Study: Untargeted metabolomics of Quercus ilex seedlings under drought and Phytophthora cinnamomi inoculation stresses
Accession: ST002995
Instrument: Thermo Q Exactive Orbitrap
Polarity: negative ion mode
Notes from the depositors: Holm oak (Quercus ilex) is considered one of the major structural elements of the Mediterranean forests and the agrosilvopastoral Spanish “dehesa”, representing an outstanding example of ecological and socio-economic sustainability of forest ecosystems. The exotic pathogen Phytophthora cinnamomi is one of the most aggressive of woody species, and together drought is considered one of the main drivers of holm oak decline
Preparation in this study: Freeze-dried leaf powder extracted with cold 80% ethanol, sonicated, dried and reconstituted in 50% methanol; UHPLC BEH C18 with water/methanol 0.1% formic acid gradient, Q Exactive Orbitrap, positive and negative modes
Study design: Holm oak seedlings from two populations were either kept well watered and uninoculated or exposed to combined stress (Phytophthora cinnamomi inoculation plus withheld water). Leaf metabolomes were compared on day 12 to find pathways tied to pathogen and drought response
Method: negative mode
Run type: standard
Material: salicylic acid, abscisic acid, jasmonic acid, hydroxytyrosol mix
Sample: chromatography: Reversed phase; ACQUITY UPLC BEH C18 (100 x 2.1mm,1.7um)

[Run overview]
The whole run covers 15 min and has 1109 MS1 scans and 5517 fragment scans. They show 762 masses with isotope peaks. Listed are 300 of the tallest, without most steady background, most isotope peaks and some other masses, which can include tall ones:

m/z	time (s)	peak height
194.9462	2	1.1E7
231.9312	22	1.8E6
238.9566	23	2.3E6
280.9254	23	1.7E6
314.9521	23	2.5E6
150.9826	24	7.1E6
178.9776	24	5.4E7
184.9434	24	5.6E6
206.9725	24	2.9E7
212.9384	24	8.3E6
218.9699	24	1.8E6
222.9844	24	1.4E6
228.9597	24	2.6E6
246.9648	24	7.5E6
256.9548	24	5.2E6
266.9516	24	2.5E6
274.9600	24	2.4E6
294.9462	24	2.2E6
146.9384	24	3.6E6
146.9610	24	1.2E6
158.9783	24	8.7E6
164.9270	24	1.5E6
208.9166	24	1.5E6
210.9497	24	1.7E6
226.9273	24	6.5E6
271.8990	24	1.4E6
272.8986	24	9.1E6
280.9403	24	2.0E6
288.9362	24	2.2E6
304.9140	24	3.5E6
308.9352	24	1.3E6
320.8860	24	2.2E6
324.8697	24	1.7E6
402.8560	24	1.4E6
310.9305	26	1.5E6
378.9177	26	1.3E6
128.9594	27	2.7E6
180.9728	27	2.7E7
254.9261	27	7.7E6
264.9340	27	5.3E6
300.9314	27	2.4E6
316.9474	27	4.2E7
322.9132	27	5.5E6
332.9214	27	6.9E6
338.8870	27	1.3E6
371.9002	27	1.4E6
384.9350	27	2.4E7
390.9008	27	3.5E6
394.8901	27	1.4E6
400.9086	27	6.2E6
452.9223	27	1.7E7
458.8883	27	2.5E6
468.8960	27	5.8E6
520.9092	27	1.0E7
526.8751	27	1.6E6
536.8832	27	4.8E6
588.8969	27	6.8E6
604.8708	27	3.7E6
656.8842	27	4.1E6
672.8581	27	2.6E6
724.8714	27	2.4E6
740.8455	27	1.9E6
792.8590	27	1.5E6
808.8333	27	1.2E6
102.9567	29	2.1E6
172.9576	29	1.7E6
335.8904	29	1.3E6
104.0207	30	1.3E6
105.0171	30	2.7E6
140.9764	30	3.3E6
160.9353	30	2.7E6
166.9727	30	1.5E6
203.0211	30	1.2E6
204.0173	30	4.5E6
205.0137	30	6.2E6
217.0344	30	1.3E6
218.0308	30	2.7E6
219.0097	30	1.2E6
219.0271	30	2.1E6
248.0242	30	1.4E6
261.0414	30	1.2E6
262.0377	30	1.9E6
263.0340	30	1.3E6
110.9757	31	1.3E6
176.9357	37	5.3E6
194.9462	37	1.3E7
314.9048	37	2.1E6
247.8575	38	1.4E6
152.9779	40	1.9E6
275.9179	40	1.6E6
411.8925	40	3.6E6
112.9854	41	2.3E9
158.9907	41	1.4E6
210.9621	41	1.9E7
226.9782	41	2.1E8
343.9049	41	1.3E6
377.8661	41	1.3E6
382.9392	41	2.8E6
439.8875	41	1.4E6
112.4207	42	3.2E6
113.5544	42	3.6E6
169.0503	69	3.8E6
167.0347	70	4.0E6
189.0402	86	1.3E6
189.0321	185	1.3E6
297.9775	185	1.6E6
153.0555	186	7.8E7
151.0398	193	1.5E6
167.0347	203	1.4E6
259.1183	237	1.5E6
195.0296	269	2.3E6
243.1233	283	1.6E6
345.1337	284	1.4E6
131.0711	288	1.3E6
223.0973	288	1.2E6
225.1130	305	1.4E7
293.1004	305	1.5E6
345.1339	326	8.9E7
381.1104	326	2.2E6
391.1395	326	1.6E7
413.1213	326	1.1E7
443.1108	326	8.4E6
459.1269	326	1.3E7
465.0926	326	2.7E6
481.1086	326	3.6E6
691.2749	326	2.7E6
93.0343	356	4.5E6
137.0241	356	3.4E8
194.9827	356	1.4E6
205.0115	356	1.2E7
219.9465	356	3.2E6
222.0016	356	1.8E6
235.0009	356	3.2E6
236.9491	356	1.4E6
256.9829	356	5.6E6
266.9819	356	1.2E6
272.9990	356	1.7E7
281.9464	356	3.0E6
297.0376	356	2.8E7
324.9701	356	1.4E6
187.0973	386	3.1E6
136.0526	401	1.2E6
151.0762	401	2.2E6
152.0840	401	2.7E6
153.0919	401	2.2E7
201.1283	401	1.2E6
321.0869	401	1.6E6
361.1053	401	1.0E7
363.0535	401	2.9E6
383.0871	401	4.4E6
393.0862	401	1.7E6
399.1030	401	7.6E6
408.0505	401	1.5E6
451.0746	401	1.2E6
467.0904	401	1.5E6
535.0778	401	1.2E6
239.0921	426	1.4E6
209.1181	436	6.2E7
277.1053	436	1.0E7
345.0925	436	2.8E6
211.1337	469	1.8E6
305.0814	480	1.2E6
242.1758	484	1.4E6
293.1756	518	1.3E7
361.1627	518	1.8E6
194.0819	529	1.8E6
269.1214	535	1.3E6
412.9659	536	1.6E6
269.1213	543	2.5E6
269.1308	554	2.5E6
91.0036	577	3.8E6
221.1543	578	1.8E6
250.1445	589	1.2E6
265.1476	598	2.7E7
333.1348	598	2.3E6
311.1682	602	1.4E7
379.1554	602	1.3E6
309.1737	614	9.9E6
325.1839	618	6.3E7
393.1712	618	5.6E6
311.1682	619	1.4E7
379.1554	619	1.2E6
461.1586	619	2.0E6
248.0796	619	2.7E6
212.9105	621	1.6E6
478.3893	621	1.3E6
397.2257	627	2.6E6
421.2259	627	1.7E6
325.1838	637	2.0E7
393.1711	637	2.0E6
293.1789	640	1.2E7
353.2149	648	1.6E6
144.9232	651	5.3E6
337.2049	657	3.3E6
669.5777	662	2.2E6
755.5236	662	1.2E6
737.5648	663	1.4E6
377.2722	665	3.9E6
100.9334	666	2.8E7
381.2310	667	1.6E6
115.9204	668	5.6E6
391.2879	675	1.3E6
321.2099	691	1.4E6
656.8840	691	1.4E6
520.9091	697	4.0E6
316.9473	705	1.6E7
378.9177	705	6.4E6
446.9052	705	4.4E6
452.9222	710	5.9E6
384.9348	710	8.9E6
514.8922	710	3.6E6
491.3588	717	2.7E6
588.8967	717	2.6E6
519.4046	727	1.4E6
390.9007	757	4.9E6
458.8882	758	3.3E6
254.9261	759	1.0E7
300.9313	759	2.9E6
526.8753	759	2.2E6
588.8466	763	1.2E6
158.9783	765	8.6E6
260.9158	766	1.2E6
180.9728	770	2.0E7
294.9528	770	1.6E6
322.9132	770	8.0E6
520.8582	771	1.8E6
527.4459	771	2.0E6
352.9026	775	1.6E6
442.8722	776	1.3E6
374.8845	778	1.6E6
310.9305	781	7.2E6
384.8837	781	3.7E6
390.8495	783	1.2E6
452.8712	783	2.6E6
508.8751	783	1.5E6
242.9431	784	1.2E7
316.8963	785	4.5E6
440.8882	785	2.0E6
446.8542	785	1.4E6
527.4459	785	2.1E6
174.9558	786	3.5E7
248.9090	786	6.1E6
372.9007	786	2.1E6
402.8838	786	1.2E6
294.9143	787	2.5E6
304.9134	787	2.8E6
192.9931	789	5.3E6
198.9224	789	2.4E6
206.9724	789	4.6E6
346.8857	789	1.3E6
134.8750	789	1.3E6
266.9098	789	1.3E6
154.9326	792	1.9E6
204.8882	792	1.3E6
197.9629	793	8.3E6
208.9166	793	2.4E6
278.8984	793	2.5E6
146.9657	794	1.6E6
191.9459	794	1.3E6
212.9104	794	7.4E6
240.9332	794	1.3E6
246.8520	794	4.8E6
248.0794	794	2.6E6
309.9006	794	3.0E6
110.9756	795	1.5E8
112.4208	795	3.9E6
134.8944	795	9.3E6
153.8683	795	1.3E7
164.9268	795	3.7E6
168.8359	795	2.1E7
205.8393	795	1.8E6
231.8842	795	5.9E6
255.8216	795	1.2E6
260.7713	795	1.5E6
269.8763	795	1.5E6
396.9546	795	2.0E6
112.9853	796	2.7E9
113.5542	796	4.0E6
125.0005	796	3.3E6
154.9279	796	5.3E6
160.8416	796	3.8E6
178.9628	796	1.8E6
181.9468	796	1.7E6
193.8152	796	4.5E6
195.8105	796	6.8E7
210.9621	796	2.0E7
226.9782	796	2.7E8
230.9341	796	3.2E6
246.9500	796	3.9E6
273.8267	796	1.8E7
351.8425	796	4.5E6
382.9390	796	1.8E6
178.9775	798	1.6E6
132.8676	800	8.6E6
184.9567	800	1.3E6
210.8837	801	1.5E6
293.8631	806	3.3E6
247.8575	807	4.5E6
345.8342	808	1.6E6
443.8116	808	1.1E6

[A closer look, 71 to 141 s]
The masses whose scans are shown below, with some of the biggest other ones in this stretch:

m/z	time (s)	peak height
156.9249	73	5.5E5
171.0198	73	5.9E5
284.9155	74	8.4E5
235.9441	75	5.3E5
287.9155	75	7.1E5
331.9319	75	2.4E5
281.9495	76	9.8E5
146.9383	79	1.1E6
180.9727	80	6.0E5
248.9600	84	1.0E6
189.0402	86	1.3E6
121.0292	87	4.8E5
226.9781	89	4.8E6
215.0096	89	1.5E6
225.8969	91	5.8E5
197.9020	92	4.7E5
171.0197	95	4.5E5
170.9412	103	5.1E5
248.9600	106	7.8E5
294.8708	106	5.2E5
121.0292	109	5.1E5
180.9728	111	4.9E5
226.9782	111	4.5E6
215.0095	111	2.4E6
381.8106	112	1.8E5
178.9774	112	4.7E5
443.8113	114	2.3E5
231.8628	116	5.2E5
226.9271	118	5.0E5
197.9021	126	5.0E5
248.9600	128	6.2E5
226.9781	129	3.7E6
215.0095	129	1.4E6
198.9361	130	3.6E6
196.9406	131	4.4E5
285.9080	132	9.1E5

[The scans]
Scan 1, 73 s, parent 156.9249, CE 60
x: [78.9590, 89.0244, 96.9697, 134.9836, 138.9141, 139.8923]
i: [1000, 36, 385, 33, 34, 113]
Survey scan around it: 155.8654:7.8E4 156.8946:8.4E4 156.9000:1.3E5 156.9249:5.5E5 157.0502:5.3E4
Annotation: Likely inorganic or metal-containing ion. Confidence 0.80.

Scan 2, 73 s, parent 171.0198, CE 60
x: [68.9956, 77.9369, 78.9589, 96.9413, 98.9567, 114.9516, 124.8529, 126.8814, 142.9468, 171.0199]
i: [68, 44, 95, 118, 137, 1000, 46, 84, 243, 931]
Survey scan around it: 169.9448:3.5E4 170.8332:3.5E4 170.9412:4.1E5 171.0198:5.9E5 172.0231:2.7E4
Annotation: Ion formula C9H3N2O2-; adduct and structure open. Possibly formed in the source. Some main peaks are unassigned, so the spectrum may be mixed.

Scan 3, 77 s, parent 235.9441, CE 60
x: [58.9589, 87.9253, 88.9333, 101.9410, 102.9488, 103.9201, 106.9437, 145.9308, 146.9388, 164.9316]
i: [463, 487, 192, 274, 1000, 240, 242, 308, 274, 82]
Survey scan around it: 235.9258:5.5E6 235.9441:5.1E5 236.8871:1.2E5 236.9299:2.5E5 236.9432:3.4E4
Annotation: Likely inorganic or metal-containing ion. Confidence 0.65. The spectrum may be mixed.

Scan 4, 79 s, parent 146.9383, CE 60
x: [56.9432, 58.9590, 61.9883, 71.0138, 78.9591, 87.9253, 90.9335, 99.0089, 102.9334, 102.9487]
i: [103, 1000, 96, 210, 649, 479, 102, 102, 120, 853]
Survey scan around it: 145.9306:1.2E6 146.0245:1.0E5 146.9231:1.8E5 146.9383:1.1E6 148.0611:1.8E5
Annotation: Likely inorganic or metal-containing ion. Confidence 0.80.

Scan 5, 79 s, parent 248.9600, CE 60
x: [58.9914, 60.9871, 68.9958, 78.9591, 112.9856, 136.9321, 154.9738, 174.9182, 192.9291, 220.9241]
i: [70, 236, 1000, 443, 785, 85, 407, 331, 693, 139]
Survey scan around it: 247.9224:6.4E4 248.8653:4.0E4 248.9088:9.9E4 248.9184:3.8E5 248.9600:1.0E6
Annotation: Ion formula C4F6NaO4-; adduct and structure open. This ion alone may not settle the call. Confidence 0.96.
Peaks:
  68.9958 CF3-
  112.9856 C2F3O2-
  154.9738 C2F4NaO2- (C2F2O2 lost)

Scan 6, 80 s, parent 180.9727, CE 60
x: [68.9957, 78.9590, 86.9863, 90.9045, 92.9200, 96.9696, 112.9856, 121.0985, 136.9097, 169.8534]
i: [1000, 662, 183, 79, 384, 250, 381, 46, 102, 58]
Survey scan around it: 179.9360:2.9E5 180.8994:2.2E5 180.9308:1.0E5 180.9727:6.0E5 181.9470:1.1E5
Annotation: Likely inorganic or metal-containing ion. Confidence 0.80.

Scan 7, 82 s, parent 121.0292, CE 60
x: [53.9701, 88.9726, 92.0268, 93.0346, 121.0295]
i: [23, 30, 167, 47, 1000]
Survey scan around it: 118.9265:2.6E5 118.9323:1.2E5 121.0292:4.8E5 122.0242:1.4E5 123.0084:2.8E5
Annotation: Tentatively 4-hydroxybenzaldehyde, O=Cc1ccc(O)cc1 or a related isomer (C7H6O2, [M-H]-). Confidence 0.52.
Peaks:
  92.0268 C6H4O-•
  93.0346 C6H5O- (CO lost)
  121.0295 precursor
Possible structures for C7H6O2 [M-H]- (probability):
  4-hydroxybenzaldehyde, O=Cc1ccc(O)cc1: 0.41
  3-Hydroxybenzaldehyde, O=Cc1cccc(O)c1: 0.17
  2-Hydroxybenzaldehyde, O=Cc1ccccc1O: 0.09
  other: 0.33

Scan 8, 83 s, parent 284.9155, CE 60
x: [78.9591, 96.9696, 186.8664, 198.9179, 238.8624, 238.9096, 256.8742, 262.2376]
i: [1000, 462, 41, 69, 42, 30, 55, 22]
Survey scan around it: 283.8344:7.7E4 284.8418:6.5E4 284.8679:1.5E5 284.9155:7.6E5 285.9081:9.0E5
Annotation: Likely inorganic or metal-containing ion. Confidence 0.80.

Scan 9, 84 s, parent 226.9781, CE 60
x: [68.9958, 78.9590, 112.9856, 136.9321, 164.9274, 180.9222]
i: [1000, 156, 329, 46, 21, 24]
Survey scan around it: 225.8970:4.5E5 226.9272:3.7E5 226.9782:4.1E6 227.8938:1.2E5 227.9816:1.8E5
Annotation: Ion formula C4HF6O4-; adduct and structure open. Confidence 0.98. Class: Carboxylic acids and derivatives.
Peaks:
  68.9958 CF3-
  112.9856 C2F3O2-

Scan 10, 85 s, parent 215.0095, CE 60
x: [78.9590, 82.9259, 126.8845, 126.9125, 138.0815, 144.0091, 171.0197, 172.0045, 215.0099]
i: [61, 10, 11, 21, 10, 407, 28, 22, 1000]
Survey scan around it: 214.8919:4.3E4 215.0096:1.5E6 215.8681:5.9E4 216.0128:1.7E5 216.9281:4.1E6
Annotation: C10H3N2O4-; most likely C10H4N2O4 as [M-H]-. No structure assigned. Confidence 0.98.
Possible structures for C10H4N2O4 [M-H]- (probability):
  pyrrolo[3,4-f]isoindole-1,3,5,7-tetrone, O=c1[nH]c(=O)c2cc3c(=O)[nH]c(=O)c3cc12: 0.49
  pyrrolo[3,4-e]isoindole-1,3,6,8-tetrone, O=c1[nH]c(=O)c2c1ccc1c(=O)[nH]c(=O)c12: 0.11
  3,5-diiminofuro[3,4-f][2]benzofuran-1,7-dione, N=c1oc(=O)c2cc3c(=O)oc(=N)c3cc12: 0.04
  other: 0.36

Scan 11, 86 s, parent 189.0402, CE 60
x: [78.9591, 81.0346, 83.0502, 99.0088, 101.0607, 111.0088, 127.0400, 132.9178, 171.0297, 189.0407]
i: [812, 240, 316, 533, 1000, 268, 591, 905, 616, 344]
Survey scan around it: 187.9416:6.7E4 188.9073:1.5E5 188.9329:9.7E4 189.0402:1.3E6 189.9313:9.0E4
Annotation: C7H9O6-; most likely C7H10O6 as [M-H]-. No structure assigned. Confidence 0.93. Class: Carboxylic acids and derivatives.
Peaks:
  81.0346 C5H5O-
  83.0502 C5H7O-
  99.0088 C4H3O3- (C3H6O3 lost)
  101.0607 C5H9O2- (C2O4 lost)
  111.0088 C5H3O3- (C2H6O3 lost)
  127.0400 C6H7O3- (CH2O3 lost)
  171.0297 C7H7O5- (H2O lost)
  189.0407 precursor
Possible structures for C7H10O6 [M-H]- (probability):
  3-carboxyadipic acid, O=C(O)CCC(CC(=O)O)C(=O)O: 0.48
  3-(carboxymethyl)pentanedioic acid, O=C(O)CC(CC(=O)O)CC(=O)O: 0.03
  other: 0.49

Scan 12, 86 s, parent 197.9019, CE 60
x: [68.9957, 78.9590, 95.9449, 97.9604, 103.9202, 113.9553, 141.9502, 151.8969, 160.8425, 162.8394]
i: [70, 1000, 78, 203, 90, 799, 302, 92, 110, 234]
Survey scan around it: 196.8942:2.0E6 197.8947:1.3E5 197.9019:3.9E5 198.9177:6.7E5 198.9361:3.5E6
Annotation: Likely inorganic or metal-containing ion. Confidence 0.80. The spectrum may be mixed.

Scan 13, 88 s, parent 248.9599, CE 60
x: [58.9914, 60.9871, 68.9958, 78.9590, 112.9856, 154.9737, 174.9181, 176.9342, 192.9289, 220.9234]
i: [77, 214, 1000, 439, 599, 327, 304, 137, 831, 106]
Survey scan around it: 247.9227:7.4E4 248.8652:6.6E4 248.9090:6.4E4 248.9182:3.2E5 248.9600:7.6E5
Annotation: Ion formula C4F6NaO4-; adduct and structure open. This ion alone may not settle the call. Confidence 0.96.
Peaks:
  68.9958 CF3-
  112.9856 C2F3O2-
  154.9737 C2F4NaO2- (C2F2O2 lost)

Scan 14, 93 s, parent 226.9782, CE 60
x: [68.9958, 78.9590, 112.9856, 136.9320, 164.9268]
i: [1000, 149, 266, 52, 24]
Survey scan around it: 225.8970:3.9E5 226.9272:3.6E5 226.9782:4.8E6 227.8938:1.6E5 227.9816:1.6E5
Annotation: Ion formula C4HF6O4-; adduct and structure open. Confidence 0.98.
Peaks:
  68.9958 CF3-
  112.9856 C2F3O2-

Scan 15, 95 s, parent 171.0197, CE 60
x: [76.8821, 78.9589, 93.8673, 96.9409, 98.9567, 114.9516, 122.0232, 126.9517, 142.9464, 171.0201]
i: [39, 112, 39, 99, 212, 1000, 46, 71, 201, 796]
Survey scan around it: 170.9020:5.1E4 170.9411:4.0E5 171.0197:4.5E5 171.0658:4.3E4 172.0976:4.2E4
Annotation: Likely inorganic or metal-containing ion. Confidence 0.80. The spectrum may be mixed.

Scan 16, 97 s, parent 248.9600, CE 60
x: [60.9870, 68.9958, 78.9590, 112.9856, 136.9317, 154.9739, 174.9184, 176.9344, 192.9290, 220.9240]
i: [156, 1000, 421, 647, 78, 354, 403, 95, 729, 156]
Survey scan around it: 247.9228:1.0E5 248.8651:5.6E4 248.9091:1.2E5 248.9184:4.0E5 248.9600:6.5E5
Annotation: Ion formula C4F6NaO4-; adduct and structure open. This ion alone may not settle the call. Confidence 0.95.
Peaks:
  68.9958 CF3-
  112.9856 C2F3O2-
  154.9739 C2F4NaO2- (C2F2O2 lost)

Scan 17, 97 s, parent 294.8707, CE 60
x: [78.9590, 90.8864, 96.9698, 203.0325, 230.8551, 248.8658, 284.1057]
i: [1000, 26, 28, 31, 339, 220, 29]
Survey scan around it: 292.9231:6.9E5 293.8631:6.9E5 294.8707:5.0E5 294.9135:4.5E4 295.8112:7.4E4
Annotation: Likely inorganic or metal-containing ion. Confidence 0.80.

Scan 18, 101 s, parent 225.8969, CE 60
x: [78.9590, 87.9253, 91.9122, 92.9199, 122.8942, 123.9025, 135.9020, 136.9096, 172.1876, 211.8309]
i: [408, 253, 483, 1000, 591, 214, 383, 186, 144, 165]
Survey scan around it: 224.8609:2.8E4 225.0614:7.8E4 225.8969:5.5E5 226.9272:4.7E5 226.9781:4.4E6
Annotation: Likely inorganic or metal-containing ion. Confidence 0.80.

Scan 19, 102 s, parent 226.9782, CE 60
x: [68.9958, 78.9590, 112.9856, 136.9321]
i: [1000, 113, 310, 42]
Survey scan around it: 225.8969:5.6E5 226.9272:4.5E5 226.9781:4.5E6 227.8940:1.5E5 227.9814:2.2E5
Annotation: Ion formula C4HF6O4-; adduct and structure open. Confidence 0.98. Class: Carboxylic acids and derivatives.
Peaks:
  68.9958 CF3-
  112.9856 C2F3O2-

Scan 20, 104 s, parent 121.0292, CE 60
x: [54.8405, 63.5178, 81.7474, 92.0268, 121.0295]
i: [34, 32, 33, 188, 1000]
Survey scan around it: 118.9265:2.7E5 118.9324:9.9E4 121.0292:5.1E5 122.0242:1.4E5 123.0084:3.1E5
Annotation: C7H5O2-; most likely C7H6O2 as [M-H]-. No structure assigned. This scan alone may not settle the call. Confidence 0.88.
Peaks:
  92.0268 C6H4O-•
  121.0295 precursor
Possible structures for C7H6O2 [M-H]- (probability):
  2-Hydroxybenzaldehyde, O=Cc1ccccc1O: 0.35
  3-Hydroxybenzaldehyde, O=Cc1cccc(O)c1: 0.15
  4-hydroxybenzaldehyde, O=Cc1ccc(O)cc1: 0.11
  other: 0.39

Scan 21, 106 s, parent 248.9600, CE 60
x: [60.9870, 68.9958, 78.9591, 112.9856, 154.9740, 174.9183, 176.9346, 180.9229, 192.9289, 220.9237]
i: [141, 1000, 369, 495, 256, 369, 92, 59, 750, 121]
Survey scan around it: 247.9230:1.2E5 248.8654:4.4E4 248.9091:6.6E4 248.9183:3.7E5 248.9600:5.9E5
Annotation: Ion formula C4F6NaO4-; adduct and structure open. This ion alone may not settle the call. Confidence 0.96.
Peaks:
  68.9958 CF3-
  112.9856 C2F3O2-
  154.9740 C2F4NaO2- (C2F2O2 lost)

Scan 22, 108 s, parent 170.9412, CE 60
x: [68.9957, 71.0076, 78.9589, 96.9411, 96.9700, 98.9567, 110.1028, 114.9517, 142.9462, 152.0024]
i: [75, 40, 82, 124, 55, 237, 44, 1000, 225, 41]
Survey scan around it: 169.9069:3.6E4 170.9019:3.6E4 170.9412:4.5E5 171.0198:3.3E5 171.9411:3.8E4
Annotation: Likely inorganic or metal-containing ion. Confidence 0.80.

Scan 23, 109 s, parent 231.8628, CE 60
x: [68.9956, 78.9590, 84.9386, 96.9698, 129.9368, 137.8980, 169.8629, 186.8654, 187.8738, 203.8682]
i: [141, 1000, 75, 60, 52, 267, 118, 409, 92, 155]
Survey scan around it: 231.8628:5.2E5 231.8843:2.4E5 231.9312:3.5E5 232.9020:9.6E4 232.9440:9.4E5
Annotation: Likely inorganic or metal-containing ion. Confidence 0.80. The spectrum may be mixed.

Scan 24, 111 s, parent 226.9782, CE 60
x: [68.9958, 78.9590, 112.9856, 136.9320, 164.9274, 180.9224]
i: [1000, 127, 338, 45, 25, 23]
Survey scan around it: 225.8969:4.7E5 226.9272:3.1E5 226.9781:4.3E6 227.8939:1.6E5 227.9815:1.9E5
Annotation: Ion formula C4HF6O4-; adduct and structure open. Confidence 0.98. Class: Carboxylic acids and derivatives.
Peaks:
  68.9958 CF3-
  112.9856 C2F3O2-

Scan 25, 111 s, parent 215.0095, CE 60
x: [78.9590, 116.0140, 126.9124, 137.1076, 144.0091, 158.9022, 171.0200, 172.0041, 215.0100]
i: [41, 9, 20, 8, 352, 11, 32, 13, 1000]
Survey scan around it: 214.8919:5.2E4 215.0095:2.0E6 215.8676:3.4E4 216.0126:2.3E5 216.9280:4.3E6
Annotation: C10H3N2O4-; most likely C10H4N2O4 as [M-H]-. No structure assigned. Confidence 0.99.
Possible structures for C10H4N2O4 [M-H]- (probability):
  pyrrolo[3,4-f]isoindole-1,3,5,7-tetrone, O=c1[nH]c(=O)c2cc3c(=O)[nH]c(=O)c3cc12: 0.49
  pyrrolo[3,4-e]isoindole-1,3,6,8-tetrone, O=c1[nH]c(=O)c2c1ccc1c(=O)[nH]c(=O)c12: 0.11
  3,5-diiminofuro[3,4-f][2]benzofuran-1,7-dione, N=c1oc(=O)c2cc3c(=O)oc(=N)c3cc12: 0.04
  other: 0.36

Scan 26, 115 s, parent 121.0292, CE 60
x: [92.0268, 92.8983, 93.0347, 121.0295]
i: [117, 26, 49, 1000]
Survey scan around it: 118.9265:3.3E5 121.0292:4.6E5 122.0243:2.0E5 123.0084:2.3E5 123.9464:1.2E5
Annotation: C7H5O2-; most likely C7H6O2 as [M-H]-. No structure assigned. Confidence 0.94.
Peaks:
  92.0268 C6H4O-•
  93.0347 C6H5O- (CO lost)
  121.0295 precursor
Possible structures for C7H6O2 [M-H]- (probability):
  2-Hydroxybenzaldehyde, O=Cc1ccccc1O: 0.39
  3-Hydroxybenzaldehyde, O=Cc1cccc(O)c1: 0.17
  4-hydroxybenzaldehyde, O=Cc1ccc(O)cc1: 0.13
  other: 0.31

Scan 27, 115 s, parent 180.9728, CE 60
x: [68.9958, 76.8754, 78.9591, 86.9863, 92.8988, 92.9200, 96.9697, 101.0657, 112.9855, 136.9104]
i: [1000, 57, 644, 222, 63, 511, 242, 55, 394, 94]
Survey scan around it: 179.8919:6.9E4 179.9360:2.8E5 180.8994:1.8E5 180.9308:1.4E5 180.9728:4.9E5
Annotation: Likely inorganic or metal-containing ion. Confidence 0.80.

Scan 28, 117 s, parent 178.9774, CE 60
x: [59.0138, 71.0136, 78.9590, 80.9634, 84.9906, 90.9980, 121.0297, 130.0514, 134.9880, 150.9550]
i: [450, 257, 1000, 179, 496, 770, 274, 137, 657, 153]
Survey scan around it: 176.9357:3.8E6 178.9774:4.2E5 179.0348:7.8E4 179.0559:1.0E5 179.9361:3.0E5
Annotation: Precursor loses CO2 to 134.9880. No formula scored well. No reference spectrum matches.

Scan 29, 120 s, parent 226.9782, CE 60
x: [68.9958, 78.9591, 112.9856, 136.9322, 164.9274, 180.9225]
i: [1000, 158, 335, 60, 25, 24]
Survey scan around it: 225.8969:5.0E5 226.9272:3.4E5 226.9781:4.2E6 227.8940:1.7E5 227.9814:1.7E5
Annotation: Ion formula C4HF6O4-; adduct and structure open. Confidence 0.98.
Peaks:
  68.9958 CF3-
  112.9856 C2F3O2-

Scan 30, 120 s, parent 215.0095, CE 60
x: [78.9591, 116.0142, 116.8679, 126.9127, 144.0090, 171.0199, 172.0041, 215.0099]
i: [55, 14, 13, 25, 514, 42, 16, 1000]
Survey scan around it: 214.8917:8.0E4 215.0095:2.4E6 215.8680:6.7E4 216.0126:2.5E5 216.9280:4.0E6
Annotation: C10H3N2O4-; most likely C10H4N2O4 as [M-H]-. No structure assigned. Confidence 0.99.
Possible structures for C10H4N2O4 [M-H]- (probability):
  pyrrolo[3,4-f]isoindole-1,3,5,7-tetrone, O=c1[nH]c(=O)c2cc3c(=O)[nH]c(=O)c3cc12: 0.49
  pyrrolo[3,4-e]isoindole-1,3,6,8-tetrone, O=c1[nH]c(=O)c2c1ccc1c(=O)[nH]c(=O)c12: 0.11
  3,5-diiminofuro[3,4-f][2]benzofuran-1,7-dione, N=c1oc(=O)c2cc3c(=O)oc(=N)c3cc12: 0.04
  other: 0.36

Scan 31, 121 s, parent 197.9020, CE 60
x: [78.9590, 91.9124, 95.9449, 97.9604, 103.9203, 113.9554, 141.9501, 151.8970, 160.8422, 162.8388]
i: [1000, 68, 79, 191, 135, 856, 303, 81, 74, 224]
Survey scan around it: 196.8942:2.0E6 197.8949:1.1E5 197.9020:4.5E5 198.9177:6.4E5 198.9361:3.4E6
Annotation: Likely inorganic or metal-containing ion. Confidence 0.80. The spectrum may be mixed.

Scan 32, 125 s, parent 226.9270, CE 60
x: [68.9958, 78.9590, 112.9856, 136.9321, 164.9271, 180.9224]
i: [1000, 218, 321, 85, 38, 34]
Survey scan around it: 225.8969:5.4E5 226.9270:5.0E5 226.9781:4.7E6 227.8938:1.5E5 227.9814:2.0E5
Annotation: Likely inorganic or metal-containing ion. Confidence 0.80. The spectrum may be mixed.

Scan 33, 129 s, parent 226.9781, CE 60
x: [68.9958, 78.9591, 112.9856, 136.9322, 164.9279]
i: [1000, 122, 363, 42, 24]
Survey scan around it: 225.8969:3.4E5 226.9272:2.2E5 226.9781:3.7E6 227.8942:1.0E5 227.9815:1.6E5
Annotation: Ion formula C4HF6O4-; adduct and structure open. Confidence 0.98. Class: Carboxylic acids and derivatives.
Peaks:
  68.9958 CF3-
  112.9856 C2F3O2-

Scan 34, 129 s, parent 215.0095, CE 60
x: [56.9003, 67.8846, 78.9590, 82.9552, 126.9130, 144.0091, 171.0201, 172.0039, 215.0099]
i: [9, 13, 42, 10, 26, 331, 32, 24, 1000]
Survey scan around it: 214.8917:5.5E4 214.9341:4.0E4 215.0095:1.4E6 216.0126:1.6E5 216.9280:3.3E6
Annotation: C10H3N2O4-; most likely C10H4N2O4 as [M-H]-. No structure assigned. Confidence 0.98.
Possible structures for C10H4N2O4 [M-H]- (probability):
  pyrrolo[3,4-f]isoindole-1,3,5,7-tetrone, O=c1[nH]c(=O)c2cc3c(=O)[nH]c(=O)c3cc12: 0.49
  pyrrolo[3,4-e]isoindole-1,3,6,8-tetrone, O=c1[nH]c(=O)c2c1ccc1c(=O)[nH]c(=O)c12: 0.11
  3,5-diiminofuro[3,4-f][2]benzofuran-1,7-dione, N=c1oc(=O)c2cc3c(=O)oc(=N)c3cc12: 0.04
  other: 0.36

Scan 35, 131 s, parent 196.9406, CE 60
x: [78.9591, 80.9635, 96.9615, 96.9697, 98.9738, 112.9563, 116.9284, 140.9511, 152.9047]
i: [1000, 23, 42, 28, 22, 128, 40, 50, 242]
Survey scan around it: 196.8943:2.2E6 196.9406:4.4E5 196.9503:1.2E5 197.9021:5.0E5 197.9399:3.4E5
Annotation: Likely inorganic or metal-containing ion. Confidence 0.80. The spectrum may be mixed.

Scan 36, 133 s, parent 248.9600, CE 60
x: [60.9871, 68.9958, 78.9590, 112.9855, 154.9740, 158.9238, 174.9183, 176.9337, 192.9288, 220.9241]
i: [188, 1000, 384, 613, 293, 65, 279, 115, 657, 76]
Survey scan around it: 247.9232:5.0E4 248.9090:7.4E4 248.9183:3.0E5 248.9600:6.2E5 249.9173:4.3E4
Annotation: Ion formula C4F6NaO4-; adduct and structure open. This ion alone may not settle the call. Confidence 0.96.
Peaks:
  68.9958 CF3-
  112.9855 C2F3O2-
  154.9740 C2F4NaO2- (C2F2O2 lost)

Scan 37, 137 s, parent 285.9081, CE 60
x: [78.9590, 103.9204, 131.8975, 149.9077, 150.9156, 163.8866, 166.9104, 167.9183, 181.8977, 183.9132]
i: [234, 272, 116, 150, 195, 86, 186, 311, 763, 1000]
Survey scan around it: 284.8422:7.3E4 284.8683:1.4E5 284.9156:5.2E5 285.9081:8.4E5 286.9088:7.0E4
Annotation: Likely inorganic or metal-containing ion. Confidence 0.80.

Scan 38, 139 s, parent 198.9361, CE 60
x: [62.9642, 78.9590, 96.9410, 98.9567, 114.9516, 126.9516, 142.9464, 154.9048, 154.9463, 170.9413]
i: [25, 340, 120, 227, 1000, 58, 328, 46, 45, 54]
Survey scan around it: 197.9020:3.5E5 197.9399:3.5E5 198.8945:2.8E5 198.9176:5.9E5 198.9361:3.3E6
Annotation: Likely inorganic or metal-containing ion. Confidence 0.80.

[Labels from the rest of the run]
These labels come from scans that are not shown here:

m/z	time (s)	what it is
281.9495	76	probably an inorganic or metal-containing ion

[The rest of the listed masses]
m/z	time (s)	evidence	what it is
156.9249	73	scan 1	probably an inorganic or metal-containing ion
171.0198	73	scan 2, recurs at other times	probably C9H3N2O2- (the spectrum may be mixed) (perhaps background, or a peak's tail)
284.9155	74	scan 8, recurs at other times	probably an inorganic or metal-containing ion (perhaps background, or a peak's tail)
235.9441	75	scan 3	probably an inorganic or metal-containing ion
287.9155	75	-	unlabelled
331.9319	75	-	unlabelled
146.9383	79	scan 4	probably an inorganic or metal-containing ion
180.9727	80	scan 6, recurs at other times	probably an inorganic or metal-containing ion (perhaps background, or a peak's tail)
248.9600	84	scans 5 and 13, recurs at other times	probably C4F6NaO4- (perhaps background, or a peak's tail)
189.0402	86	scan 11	probably C7H10O6 [M-H]-
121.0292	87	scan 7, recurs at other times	tentatively 4-hydroxybenzaldehyde or an isomer, C7H6O2 [M-H]- (perhaps background, or a peak's tail)
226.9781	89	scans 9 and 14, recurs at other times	C4HF6O4- (perhaps background, or a peak's tail)
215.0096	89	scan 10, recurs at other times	probably C10H4N2O4 [M-H]- (perhaps background, or a peak's tail)
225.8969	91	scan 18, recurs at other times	probably an inorganic or metal-containing ion (perhaps background, or a peak's tail)
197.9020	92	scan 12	probably an inorganic or metal-containing ion
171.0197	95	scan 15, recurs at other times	probably an inorganic or metal-containing ion (perhaps background, or a peak's tail)
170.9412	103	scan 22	probably an inorganic or metal-containing ion
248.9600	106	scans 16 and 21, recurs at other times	probably C4F6NaO4- (perhaps background, or a peak's tail)
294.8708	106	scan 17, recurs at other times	probably an inorganic or metal-containing ion (perhaps background, or a peak's tail)
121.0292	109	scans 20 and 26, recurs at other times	probably C7H6O2 [M-H]- (perhaps background, or a peak's tail)
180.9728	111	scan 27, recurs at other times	probably an inorganic or metal-containing ion (perhaps background, or a peak's tail)
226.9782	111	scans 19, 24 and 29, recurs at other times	C4HF6O4- (perhaps background, or a peak's tail)
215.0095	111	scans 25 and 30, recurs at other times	probably C10H4N2O4 [M-H]- (perhaps background, or a peak's tail)
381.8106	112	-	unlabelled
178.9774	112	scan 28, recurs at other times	unlabelled (perhaps background, or a peak's tail)
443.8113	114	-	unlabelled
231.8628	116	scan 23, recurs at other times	probably an inorganic or metal-containing ion (perhaps background, or a peak's tail)
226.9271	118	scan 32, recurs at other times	probably an inorganic or metal-containing ion (perhaps background, or a peak's tail)
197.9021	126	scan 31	probably an inorganic or metal-containing ion
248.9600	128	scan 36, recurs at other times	probably C4F6NaO4- (perhaps background, or a peak's tail)
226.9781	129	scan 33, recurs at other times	C4HF6O4- (perhaps background, or a peak's tail)
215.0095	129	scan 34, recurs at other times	probably C10H4N2O4 [M-H]- (perhaps background, or a peak's tail)
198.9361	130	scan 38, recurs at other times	probably an inorganic or metal-containing ion (perhaps background, or a peak's tail)
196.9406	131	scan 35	probably an inorganic or metal-containing ion
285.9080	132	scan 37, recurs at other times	probably an inorganic or metal-containing ion (perhaps background, or a peak's tail)